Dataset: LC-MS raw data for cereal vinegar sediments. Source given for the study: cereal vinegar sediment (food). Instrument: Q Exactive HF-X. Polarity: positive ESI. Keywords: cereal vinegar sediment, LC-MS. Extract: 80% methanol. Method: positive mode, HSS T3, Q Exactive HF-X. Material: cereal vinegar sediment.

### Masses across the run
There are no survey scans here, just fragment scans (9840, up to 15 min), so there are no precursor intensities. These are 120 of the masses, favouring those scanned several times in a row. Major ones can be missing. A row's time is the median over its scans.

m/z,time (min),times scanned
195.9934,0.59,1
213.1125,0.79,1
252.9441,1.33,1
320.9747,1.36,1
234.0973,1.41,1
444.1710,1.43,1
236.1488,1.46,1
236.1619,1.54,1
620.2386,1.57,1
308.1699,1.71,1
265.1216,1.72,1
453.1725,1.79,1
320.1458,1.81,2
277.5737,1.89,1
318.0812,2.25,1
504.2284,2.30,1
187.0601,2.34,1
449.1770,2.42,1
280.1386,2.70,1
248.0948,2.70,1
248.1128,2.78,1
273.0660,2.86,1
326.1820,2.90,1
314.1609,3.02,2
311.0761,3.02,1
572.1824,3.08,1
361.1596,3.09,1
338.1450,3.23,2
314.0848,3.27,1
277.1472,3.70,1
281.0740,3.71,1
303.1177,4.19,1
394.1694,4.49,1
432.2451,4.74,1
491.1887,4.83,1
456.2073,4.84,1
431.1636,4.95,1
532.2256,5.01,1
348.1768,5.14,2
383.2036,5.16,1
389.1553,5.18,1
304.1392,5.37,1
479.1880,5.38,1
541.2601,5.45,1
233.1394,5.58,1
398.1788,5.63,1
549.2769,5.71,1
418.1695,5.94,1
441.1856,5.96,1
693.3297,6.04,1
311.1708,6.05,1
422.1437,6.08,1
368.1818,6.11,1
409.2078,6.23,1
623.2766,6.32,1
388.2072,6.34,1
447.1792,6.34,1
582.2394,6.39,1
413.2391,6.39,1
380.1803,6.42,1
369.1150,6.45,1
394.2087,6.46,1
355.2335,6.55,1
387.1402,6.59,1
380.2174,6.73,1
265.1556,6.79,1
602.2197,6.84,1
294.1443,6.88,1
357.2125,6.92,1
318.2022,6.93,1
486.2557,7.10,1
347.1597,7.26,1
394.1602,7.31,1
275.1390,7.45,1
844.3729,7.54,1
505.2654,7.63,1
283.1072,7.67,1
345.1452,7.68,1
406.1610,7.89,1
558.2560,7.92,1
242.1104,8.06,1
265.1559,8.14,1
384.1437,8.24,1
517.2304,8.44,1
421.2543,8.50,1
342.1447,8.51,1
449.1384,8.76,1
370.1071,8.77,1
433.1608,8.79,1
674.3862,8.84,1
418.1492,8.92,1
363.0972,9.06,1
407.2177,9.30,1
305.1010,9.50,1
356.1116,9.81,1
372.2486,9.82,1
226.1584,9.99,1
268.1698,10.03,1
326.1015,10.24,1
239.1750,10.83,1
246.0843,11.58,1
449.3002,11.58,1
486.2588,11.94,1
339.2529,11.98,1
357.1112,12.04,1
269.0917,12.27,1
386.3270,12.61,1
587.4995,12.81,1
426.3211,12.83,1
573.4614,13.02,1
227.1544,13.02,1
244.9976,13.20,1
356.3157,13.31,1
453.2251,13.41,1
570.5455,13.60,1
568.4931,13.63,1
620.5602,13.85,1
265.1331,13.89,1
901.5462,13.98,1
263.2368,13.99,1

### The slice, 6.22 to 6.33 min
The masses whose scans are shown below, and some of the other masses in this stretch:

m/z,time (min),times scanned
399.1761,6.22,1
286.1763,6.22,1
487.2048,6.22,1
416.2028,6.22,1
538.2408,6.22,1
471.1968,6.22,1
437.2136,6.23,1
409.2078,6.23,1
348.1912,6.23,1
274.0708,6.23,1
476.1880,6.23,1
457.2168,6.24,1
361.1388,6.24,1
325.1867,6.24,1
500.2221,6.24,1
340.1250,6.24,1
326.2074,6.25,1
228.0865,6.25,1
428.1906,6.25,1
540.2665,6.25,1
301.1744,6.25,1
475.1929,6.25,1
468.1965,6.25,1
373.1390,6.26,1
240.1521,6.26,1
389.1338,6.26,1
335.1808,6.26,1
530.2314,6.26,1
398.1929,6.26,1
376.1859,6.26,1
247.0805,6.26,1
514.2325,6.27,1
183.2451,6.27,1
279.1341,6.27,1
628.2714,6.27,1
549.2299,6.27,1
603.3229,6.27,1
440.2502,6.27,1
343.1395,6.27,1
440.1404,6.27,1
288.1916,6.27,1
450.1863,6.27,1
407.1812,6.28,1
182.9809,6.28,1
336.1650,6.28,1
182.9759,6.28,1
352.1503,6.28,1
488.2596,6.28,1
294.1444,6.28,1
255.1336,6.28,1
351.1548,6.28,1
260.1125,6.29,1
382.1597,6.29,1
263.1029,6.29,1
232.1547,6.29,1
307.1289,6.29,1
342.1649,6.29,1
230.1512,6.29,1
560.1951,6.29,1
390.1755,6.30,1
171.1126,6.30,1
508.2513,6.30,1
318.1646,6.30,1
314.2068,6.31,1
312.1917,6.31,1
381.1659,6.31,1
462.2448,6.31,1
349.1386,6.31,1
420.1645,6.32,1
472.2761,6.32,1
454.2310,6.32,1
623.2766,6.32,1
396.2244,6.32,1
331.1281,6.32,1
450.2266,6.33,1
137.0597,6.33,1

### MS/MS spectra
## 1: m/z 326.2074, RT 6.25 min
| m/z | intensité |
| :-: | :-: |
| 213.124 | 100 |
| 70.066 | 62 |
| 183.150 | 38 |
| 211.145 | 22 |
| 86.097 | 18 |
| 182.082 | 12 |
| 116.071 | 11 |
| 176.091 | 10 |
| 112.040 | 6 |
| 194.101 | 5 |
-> Tentatively Ile-Pro-Pro, CCC(C)C(N)C(=O)N1CCCC1C(=O)N1CCCC1C(=O)O or a related isomer (C16H27N3O4, [M+H]+).
Annotated peaks: 213.124 = C10H17N2O3+; 211.145 = C11H19N2O2+; 183.150 = C10H19N2O+; 182.082 = C9H12NO3+; 116.071 = C5H10NO2+; 112.040 = C5H6NO2+; 86.097 = C5H12N+; 70.066 = C4H8N+

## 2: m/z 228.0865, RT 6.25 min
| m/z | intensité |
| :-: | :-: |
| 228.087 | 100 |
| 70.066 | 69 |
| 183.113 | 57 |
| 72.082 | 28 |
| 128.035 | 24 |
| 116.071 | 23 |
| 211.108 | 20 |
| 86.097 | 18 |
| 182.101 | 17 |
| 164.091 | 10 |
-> C10H14NO5+; most likely C10H13NO5 as [M+H]+. No structure assigned. Likely class: Carboxylic acids and derivatives.
Annotated peaks: 228.087 = C10H14NO5+ precursor; 128.035 = C5H6NO3+; 116.071 = C5H10NO2+; 72.082 = C4H10N+; 70.066 = C4H8N+

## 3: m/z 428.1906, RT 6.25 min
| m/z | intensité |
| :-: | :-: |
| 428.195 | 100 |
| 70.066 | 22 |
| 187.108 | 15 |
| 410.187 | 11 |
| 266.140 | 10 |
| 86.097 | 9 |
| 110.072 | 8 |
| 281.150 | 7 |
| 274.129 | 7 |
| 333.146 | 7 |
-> Mass differences fit C6H10O5 to 266.140. Fragments with one fitting formula: 110.072 C5H8N3+, 86.097 C5H12N+, 70.066 C4H8N+. Possible markers: 110.072 (histidine immonium), 86.097 (leucine or isoleucine immonium), 70.066 (proline immonium). No confident formula. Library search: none.

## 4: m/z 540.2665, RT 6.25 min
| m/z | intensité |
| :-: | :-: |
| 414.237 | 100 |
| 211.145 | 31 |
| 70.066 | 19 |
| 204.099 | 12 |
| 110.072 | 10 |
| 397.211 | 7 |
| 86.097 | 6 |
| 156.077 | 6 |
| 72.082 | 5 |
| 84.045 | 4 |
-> Fragments with one fitting formula: 156.077 C6H10N3O2+, 110.072 C5H8N3+, 86.097 C5H12N+, 70.066 C4H8N+. Possible markers: 70.066 (proline immonium). Ranked ion formulas (unconfirmed): C24H38N5O9+, score 0.11. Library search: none.

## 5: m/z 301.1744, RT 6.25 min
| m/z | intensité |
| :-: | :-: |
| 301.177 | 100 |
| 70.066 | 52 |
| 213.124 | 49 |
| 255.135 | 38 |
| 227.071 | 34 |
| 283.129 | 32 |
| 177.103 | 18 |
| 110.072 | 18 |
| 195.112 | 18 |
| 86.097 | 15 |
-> Mass differences fit C2H6O to 255.135. Fragments with one fitting formula: 110.072 C5H8N3+, 86.097 C5H12N+, 70.066 C4H8N+. Possible markers: 110.072 (histidine immonium), 86.097 (leucine or isoleucine immonium), 70.066 (proline immonium). No confident formula. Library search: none.

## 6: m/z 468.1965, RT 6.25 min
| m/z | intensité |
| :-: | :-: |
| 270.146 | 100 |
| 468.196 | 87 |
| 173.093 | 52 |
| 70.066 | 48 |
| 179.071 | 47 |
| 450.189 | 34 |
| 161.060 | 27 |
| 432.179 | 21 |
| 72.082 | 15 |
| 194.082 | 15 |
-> Mass differences fit H2O to 450.189, 2 H2O to 432.179. Fragments with one fitting formula: 173.093 C7H13N2O3+, 72.082 C4H10N+, 70.066 C4H8N+. Possible markers: 70.066 (proline immonium). Ranked ion formulas (unconfirmed): C21H30N3O9+, score 0.36. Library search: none.

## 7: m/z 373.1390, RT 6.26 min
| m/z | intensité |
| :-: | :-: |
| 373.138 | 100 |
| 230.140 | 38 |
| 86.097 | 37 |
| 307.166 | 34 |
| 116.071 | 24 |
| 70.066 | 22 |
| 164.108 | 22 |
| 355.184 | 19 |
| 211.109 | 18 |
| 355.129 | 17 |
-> Fragments with one fitting formula: 164.108 C10H14NO+, 116.071 C5H10NO2+, 86.097 C5H12N+, 70.066 C4H8N+. Possible markers: 86.097 (leucine or isoleucine immonium), 70.066 (proline immonium). No confident formula. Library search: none.

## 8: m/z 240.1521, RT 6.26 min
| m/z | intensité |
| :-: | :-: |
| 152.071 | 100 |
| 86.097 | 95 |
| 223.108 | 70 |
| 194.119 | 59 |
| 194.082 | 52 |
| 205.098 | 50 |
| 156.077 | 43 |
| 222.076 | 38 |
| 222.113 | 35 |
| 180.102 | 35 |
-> Fragments with one fitting formula: 86.097 C5H12N+. Possible markers: 86.097 (leucine or isoleucine immonium). No confident formula. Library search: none.

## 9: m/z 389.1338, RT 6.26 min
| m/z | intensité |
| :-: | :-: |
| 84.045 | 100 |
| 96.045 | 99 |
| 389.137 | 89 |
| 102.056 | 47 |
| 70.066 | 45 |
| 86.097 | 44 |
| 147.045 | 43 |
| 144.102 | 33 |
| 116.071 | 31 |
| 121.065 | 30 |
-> Ranked ion formulas (unconfirmed): C19H21N2O7+, score 0.79. The first would be C19H20N2O7 as [M+H]+. Assuming C19H21N2O7+: peaks explained: 147.045 C9H7O2+, 144.102 C7H14NO2+, 121.065 C8H9O+, 116.071 C5H10NO2+, 102.056 C4H8NO2+, 96.045 C5H6NO+, 86.097 C5H12N+, 84.045 C4H6NO+, 70.066 C4H8N+. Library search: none.

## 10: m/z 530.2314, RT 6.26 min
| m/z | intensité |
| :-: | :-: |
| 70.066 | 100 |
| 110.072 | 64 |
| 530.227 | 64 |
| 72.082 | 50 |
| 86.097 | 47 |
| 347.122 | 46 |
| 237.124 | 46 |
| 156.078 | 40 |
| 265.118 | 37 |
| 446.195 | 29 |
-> Fragments with one fitting formula: 156.078 C6H10N3O2+, 110.072 C5H8N3+, 86.097 C5H12N+, 72.082 C4H10N+, 70.066 C4H8N+. Possible markers: 110.072 (histidine immonium), 86.097 (leucine or isoleucine immonium), 70.066 (proline immonium). No confident formula. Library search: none.

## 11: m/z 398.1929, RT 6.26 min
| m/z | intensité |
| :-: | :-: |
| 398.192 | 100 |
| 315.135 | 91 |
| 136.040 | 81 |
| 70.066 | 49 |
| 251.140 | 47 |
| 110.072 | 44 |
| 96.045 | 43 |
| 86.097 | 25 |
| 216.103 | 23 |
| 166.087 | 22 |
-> Best ion formula, uncertain: C18H28N3O7+.
Annotated peaks: 398.192 = C18H28N3O7+ precursor; 315.135 = C17H19N2O4+; 251.140 = C13H19N2O3+; 216.103 = C13H14NO2+; 166.087 = C9H12NO2+; 136.040 = C7H6NO2+; 110.072 = C5H8N3+; 96.045 = C5H6NO+; 86.097 = C5H12N+; 70.066 = C4H8N+

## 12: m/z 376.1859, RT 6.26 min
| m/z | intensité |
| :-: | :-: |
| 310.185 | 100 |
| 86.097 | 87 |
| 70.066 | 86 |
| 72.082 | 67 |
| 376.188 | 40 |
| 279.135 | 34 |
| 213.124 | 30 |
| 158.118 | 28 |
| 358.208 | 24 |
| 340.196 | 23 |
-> C19H26N3O5+; most likely C19H25N3O5 as [M+H]+. No structure assigned.
Annotated peaks: 376.188 = C19H26N3O5+ precursor; 279.135 = C14H19N2O4+; 213.124 = C10H17N2O3+; 158.118 = C8H16NO2+; 86.097 = C5H12N+; 72.082 = C4H10N+; 70.066 = C4H8N+

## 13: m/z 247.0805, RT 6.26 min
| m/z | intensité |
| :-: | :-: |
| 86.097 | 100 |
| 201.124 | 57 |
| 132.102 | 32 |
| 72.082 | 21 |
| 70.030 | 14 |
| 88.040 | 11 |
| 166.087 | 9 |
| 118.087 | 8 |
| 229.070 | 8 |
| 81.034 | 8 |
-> Fragments with one fitting formula: 88.040 C3H6NO2+, 81.034 C5H5O+, 72.082 C4H10N+, 70.030 C3H4NO+. No confident formula. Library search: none.

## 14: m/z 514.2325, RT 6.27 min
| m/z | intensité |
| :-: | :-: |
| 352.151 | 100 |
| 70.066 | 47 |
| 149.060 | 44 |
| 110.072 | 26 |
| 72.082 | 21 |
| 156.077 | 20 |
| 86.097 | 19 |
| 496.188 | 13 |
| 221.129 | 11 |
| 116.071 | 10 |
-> Fragments with one fitting formula: 156.077 C6H10N3O2+, 116.071 C5H10NO2+, 110.072 C5H8N3+, 86.097 C5H12N+, 72.082 C4H10N+, 70.066 C4H8N+. Possible markers: 110.072 (histidine immonium), 86.097 (leucine or isoleucine immonium), 70.066 (proline immonium). Ranked ion formulas (unconfirmed): C22H36N5O7S+, score 0.10. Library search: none.

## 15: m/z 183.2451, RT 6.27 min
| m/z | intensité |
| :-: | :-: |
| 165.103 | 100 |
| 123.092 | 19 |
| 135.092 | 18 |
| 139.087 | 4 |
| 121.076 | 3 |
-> No confident formula. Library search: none.

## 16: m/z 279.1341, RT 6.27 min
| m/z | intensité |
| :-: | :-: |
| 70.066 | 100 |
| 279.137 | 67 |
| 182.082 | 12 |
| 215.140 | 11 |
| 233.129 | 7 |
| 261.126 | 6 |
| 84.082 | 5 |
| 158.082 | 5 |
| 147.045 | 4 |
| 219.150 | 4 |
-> Ion formula C14H19N2O4+; adduct and structure open. Likely class: Carboxylic acids and derivatives. This scan alone may not settle the call.
Annotated peaks: 279.137 = C14H19N2O4+ precursor; 233.129 = C13H17N2O2+; 182.082 = C9H12NO3+; 158.082 = C7H12NO3+; 84.082 = C5H10N+; 70.066 = C4H8N+

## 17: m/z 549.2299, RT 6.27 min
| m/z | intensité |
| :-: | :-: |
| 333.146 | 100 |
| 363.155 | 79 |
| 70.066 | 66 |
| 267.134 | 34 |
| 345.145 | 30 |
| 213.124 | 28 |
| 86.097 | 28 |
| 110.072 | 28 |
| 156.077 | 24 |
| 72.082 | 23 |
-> Fragments with one fitting formula: 156.077 C6H10N3O2+, 110.072 C5H8N3+, 86.097 C5H12N+, 70.066 C4H8N+. Possible markers: 110.072 (histidine immonium), 86.097 (leucine or isoleucine immonium), 70.066 (proline immonium). Ranked ion formulas (unconfirmed): C24H33N6O9+, score 0.09. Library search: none.

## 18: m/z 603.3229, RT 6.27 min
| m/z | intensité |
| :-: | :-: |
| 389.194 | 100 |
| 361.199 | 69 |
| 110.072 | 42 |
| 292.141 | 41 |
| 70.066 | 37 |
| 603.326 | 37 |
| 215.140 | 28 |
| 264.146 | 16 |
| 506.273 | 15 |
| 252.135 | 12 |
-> Fragments with one fitting formula: 110.072 C5H8N3+, 70.066 C4H8N+. Possible markers: 110.072 (histidine immonium), 70.066 (proline immonium). No confident formula. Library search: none.

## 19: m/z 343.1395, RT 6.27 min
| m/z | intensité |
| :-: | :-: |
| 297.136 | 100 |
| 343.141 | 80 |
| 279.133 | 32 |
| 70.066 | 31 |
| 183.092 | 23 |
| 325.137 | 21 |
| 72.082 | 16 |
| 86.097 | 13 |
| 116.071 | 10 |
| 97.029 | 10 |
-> Mass differences fit CH2O2 to 297.136. Fragments with one fitting formula: 116.071 C5H10NO2+, 97.029 C5H5O2+, 86.097 C5H12N+, 72.082 C4H10N+, 70.066 C4H8N+. Possible markers: 70.066 (proline immonium). No confident formula. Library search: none.

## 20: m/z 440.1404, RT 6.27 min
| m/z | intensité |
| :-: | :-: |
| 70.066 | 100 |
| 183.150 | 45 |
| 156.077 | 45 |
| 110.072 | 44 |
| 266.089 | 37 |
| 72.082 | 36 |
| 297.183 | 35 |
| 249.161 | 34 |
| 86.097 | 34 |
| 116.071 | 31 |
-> Fragments with one fitting formula: 156.077 C6H10N3O2+, 116.071 C5H10NO2+, 110.072 C5H8N3+, 86.097 C5H12N+, 72.082 C4H10N+, 70.066 C4H8N+. Possible markers: 110.072 (histidine immonium), 86.097 (leucine or isoleucine immonium), 70.066 (proline immonium). Ranked ion formulas (unconfirmed): C17H22N5O9+, score 0.19. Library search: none.

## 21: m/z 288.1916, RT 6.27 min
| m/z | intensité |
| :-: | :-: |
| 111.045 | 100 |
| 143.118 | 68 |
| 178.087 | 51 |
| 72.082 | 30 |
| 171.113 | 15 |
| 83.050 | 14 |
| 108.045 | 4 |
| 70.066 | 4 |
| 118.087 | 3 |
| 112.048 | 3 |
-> Best ion formula, uncertain: C13H26N3O4+.
Annotated peaks: 178.087 = C10H12NO2+; 171.113 = C8H15N2O2+; 143.118 = C7H15N2O+; 111.045 = C6H7O2+; 108.045 = C6H6NO+; 83.050 = C5H7O+; 72.082 = C4H10N+

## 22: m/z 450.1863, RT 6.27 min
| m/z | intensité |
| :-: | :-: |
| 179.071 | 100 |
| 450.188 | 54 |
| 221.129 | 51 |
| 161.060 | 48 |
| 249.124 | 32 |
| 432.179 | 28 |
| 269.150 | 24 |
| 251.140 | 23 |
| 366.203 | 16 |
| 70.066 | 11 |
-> Best ion formula, uncertain: C21H28N3O8+.
Annotated peaks: 450.188 = C21H28N3O8+ precursor; 432.179 = C21H26N3O7+; 366.203 = C18H28N3O5+; 269.150 = C13H21N2O4+; 251.140 = C13H19N2O3+; 249.124 = C13H17N2O3+; 221.129 = C12H17N2O2+; 179.071 = C10H11O3+; 161.060 = C10H9O2+; 70.066 = C4H8N+

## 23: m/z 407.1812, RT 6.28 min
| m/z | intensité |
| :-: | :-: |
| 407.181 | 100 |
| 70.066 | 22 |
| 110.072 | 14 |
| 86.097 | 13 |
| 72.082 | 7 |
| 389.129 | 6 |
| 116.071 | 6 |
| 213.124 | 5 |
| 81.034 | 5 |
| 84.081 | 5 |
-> Fragments with one fitting formula: 116.071 C5H10NO2+, 110.072 C5H8N3+, 86.097 C5H12N+, 84.081 C5H10N+, 81.034 C5H5O+, 72.082 C4H10N+, 70.066 C4H8N+. Possible markers: 110.072 (histidine immonium), 86.097 (leucine or isoleucine immonium), 84.081 (lysine or pipecolate immonium). No confident formula. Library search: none.

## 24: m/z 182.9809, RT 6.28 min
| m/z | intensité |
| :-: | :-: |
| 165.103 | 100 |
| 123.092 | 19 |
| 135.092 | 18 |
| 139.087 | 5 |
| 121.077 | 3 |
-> No confident formula. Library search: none.

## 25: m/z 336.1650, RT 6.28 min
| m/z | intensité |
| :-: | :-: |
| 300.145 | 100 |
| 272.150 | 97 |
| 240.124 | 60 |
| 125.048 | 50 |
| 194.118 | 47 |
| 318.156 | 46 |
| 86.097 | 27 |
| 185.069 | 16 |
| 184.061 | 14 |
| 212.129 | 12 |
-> C14H26NO8+; most likely C14H25NO8 as [M+H]+. No structure assigned.
Annotated peaks: 318.156 = C14H24NO7+; 300.145 = C14H22NO6+; 272.150 = C13H22NO5+; 240.124 = C12H18NO4+; 212.129 = C11H18NO3+; 194.118 = C11H16NO2+; 185.069 = C8H11NO4+•; 184.061 = C8H10NO4+; 125.048 = C6H7NO2+•; 86.097 = C5H12N+

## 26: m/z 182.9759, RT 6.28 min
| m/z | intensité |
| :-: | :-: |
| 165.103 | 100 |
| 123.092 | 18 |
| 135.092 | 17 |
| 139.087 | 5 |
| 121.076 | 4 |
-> No confident formula. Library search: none.

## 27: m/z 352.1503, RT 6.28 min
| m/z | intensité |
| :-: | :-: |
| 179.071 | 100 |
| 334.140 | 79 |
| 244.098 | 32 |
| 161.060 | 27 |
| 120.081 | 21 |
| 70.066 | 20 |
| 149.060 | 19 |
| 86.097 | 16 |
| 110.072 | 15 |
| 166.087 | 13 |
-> Fragments with one fitting formula: 120.081 C8H10N+, 110.072 C5H8N3+, 86.097 C5H12N+. Possible markers: 120.081 (phenylalanine immonium), 86.097 (leucine or isoleucine immonium). No confident formula. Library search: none.

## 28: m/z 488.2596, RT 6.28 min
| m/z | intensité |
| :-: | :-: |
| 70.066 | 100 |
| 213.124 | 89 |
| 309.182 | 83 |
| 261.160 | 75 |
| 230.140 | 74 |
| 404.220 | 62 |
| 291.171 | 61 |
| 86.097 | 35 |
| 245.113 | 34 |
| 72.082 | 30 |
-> C22H38N3O9+; most likely C22H37N3O9 as [M+H]+. No structure assigned. This scan alone may not settle the call.
Annotated peaks: 404.220 = C21H30N3O5+; 309.182 = C16H25N2O4+; 291.171 = C16H23N2O3+; 261.160 = C15H21N2O2+; 245.113 = C10H17N2O5+; 230.140 = C11H20NO4+; 213.124 = C10H17N2O3+; 86.097 = C5H12N+; 72.082 = C4H10N+; 70.066 = C4H8N+

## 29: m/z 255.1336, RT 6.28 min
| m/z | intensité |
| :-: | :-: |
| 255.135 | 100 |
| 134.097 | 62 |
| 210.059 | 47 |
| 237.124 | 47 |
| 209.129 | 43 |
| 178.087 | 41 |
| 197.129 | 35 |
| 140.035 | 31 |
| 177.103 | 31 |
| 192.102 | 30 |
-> C12H19N2O4+; most likely C12H18N2O4 as [M+H]+. No structure assigned.
Annotated peaks: 255.135 = C12H19N2O4+ precursor; 237.124 = C12H17N2O3+; 209.129 = C11H17N2O2+; 197.129 = C10H17N2O2+; 192.102 = C11H14NO2+; 178.087 = C10H12NO2+; 177.103 = C10H13N2O+; 140.035 = C6H6NO3+; 134.097 = C9H12N+

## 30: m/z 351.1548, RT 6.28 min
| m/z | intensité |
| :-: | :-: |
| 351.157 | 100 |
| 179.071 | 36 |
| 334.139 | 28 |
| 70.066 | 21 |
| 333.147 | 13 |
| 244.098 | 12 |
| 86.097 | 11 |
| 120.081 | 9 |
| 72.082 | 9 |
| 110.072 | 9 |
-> Best ion formula, uncertain: C17H23N2O6+.
Annotated peaks: 351.157 = C17H23N2O6+ precursor; 333.147 = C17H21N2O5+; 244.098 = C14H14NO3+; 179.071 = C10H11O3+; 120.081 = C8H10N+; 86.097 = C5H12N+; 72.082 = C4H10N+; 70.066 = C4H8N+

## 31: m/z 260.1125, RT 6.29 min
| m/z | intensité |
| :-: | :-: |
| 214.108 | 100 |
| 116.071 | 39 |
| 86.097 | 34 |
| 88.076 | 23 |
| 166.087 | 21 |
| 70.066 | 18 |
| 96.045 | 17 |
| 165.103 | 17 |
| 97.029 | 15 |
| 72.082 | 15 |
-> Ion formula C11H18NO6+; adduct and structure open. This scan alone may not settle the call.
Annotated peaks: 214.108 = C10H16NO4+; 166.087 = C9H12NO2+; 116.071 = C5H10NO2+; 97.029 = C5H5O2+; 96.045 = C5H6NO+; 88.076 = C4H10NO+; 86.097 = C5H12N+; 72.082 = C4H10N+; 70.066 = C4H8N+

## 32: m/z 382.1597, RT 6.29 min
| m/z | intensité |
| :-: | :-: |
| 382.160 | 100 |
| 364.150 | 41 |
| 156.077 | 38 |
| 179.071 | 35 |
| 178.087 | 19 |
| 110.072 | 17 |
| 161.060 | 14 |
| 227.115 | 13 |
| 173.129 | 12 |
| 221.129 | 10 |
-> Mass differences fit H2O to 364.150. Fragments with one fitting formula: 173.129 C8H17N2O2+, 156.077 C6H10N3O2+, 110.072 C5H8N3+. Possible markers: 110.072 (histidine immonium). No confident formula. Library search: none.

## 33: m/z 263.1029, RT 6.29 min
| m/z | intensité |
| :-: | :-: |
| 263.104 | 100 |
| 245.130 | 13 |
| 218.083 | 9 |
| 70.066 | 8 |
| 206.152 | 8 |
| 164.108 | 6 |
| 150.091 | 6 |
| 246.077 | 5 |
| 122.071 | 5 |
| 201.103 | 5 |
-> Best ion formula, uncertain: C13H15N2O4+.
Annotated peaks: 263.104 = C13H15N2O4+ precursor; 246.077 = C13H12NO4+; 218.083 = C12H12NO3+; 201.103 = C12H13N2O+; 164.108 = C10H14NO+; 150.091 = C9H12NO+; 70.066 = C4H8N+

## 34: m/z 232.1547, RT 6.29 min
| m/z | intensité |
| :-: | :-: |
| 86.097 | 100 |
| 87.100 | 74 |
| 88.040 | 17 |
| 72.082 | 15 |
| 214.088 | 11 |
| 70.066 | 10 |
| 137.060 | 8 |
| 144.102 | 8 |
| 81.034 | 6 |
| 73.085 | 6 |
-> Ion formula C11H22NO4+; adduct and structure open.
Annotated peaks: 144.102 = C7H14NO2+; 137.060 = C8H9O2+; 88.040 = C3H6NO2+; 86.097 = C5H12N+; 81.034 = C5H5O+; 72.082 = C4H10N+; 70.066 = C4H8N+

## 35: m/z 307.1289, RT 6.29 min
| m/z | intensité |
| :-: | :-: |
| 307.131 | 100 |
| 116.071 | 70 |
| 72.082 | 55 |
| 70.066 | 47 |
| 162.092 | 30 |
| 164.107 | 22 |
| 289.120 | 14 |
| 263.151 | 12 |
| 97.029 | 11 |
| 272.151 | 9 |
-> Best ion formula, uncertain: C15H19N2O5+.
Annotated peaks: 307.131 = C15H19N2O5+ precursor; 289.120 = C15H17N2O4+; 164.107 = C10H14NO+; 162.092 = C10H12NO+; 116.071 = C5H10NO2+; 97.029 = C5H5O2+; 72.082 = C4H10N+; 70.066 = C4H8N+

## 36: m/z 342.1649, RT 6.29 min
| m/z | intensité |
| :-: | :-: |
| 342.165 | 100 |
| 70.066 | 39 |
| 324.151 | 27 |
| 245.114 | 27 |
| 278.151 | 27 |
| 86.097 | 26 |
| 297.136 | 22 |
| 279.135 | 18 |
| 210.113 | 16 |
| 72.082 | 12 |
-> Mass differences fit CH2O2 + H2O to 278.151. Fragments with one fitting formula: 86.097 C5H12N+, 72.082 C4H10N+, 70.066 C4H8N+. Possible markers: 86.097 (leucine or isoleucine immonium), 70.066 (proline immonium). No confident formula. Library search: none.

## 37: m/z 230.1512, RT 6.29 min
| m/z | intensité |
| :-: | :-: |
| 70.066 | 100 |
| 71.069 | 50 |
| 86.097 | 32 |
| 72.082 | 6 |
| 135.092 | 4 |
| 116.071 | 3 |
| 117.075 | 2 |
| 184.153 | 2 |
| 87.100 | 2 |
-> Fragments with one fitting formula: 86.097 C5H12N+, 72.082 C4H10N+, 70.066 C4H8N+. Possible markers: 86.097 (leucine or isoleucine immonium), 70.066 (proline immonium). No confident formula. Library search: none.

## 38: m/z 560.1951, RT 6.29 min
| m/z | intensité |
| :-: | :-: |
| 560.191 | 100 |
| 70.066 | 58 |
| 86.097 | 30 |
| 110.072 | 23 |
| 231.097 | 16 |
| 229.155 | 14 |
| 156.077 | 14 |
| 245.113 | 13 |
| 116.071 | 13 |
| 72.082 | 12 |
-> Fragments with one fitting formula: 116.071 C5H10NO2+, 110.072 C5H8N3+, 86.097 C5H12N+, 72.082 C4H10N+, 70.066 C4H8N+. Possible markers: 110.072 (histidine immonium), 86.097 (leucine or isoleucine immonium), 70.066 (proline immonium). No confident formula. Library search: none.

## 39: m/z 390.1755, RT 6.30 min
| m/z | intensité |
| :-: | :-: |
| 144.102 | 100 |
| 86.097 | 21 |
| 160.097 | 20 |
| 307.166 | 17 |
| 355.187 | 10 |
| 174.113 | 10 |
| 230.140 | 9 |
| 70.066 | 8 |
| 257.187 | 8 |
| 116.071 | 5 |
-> Best ion formula, uncertain: C17H28NO9+.
Annotated peaks: 230.140 = C11H20NO4+; 174.113 = C8H16NO3+; 160.097 = C7H14NO3+; 144.102 = C7H14NO2+; 116.071 = C5H10NO2+; 86.097 = C5H12N+; 70.066 = C4H8N+

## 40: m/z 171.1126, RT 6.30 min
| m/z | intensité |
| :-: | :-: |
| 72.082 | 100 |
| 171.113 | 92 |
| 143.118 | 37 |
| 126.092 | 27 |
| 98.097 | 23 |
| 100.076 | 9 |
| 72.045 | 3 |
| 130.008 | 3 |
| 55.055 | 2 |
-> Ion formula C8H15N2O2+; adduct and structure open.
Annotated peaks: 171.113 = C8H15N2O2+ precursor; 143.118 = C7H15N2O+; 126.092 = C7H12NO+; 100.076 = C5H10NO+; 98.097 = C6H12N+; 72.082 = C4H10N+

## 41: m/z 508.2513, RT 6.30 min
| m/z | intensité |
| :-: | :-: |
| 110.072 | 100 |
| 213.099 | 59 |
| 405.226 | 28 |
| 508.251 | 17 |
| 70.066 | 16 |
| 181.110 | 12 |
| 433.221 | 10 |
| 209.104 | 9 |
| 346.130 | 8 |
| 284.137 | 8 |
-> C22H34N7O7+; most likely C22H33N7O7 as [M+H]+. No structure assigned. Likely class: Polypeptides.
Annotated peaks: 508.251 = C22H34N7O7+ precursor; 433.221 = C20H29N6O5+; 405.226 = C19H29N6O4+; 346.130 = C18H20NO6+; 284.137 = C11H18N5O4+; 213.099 = C8H13N4O3+; 209.104 = C9H13N4O2+; 181.110 = C8H13N4O+; 110.072 = C5H8N3+; 70.066 = C4H8N+

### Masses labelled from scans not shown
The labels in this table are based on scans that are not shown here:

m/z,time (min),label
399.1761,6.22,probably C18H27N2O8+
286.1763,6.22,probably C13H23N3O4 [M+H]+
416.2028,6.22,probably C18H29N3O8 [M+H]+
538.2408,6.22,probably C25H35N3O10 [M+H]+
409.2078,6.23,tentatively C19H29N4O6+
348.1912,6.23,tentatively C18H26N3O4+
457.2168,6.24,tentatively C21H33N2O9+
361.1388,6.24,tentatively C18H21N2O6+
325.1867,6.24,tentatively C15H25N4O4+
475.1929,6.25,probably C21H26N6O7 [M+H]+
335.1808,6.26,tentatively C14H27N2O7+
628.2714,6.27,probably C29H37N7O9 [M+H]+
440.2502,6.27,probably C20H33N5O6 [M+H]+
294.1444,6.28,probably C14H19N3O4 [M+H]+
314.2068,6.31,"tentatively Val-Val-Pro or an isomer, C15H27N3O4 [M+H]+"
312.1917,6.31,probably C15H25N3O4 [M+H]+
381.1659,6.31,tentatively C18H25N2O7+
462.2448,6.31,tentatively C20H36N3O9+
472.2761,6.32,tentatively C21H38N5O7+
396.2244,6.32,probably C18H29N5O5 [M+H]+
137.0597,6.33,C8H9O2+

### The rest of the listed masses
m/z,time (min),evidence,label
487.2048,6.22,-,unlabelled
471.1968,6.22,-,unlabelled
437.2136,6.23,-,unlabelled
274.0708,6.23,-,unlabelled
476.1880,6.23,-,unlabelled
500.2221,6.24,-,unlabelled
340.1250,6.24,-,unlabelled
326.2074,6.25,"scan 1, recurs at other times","tentatively Ile-Pro-Pro or an isomer, C16H27N3O4 [M+H]+ (perhaps background, or a peak's tail)"
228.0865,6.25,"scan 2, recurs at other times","probably C10H13NO5 [M+H]+ (perhaps background, or a peak's tail)"
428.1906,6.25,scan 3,unlabelled
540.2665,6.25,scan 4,unlabelled
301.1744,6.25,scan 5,unlabelled
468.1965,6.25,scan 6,unlabelled
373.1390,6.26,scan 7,unlabelled
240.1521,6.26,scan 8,unlabelled
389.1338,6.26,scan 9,unlabelled
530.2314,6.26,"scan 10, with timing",probably [M+Na]+ of the molecule that gives 508.2513 (C22H33N7O7)
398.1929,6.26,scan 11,tentatively C18H28N3O7+
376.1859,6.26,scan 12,probably C19H25N3O5 [M+H]+
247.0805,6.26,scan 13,unlabelled
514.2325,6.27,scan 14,unlabelled
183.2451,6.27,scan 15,unlabelled
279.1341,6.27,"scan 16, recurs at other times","probably C14H19N2O4+ (perhaps background, or a peak's tail)"
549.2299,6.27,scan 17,unlabelled
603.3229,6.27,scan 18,unlabelled
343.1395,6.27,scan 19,unlabelled
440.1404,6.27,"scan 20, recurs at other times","unlabelled (perhaps background, or a peak's tail)"
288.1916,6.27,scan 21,tentatively C13H26N3O4+
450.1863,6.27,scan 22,tentatively C21H28N3O8+
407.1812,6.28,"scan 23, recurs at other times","unlabelled (perhaps background, or a peak's tail)"
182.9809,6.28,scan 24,unlabelled
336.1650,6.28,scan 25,probably C14H25NO8 [M+H]+
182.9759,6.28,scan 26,unlabelled
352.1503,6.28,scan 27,unlabelled
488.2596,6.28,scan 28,probably C22H37N3O9 [M+H]+
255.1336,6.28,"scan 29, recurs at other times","probably C12H18N2O4 [M+H]+ (perhaps background, or a peak's tail)"
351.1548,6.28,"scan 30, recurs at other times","tentatively C17H23N2O6+ (perhaps background, or a peak's tail)"
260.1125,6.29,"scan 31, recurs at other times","probably C11H18NO6+ (perhaps background, or a peak's tail)"
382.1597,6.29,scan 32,unlabelled
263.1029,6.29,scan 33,tentatively C13H15N2O4+
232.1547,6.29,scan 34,C11H22NO4+
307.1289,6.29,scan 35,tentatively C15H19N2O5+
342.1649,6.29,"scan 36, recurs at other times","unlabelled (perhaps background, or a peak's tail)"
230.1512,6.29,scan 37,unlabelled
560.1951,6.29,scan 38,unlabelled
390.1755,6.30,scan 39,tentatively C17H28NO9+
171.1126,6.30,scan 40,C8H15N2O2+
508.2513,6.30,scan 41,probably C22H33N7O7 [M+H]+
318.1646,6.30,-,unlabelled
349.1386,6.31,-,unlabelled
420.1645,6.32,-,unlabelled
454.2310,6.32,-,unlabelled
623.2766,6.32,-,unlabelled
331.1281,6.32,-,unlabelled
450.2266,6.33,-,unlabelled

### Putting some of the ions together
- At 6.30 min, 2 masses probably come from one molecule, C22H33N7O7: 508.2513 [M+H]+ and 530.2314 [M+Na]+.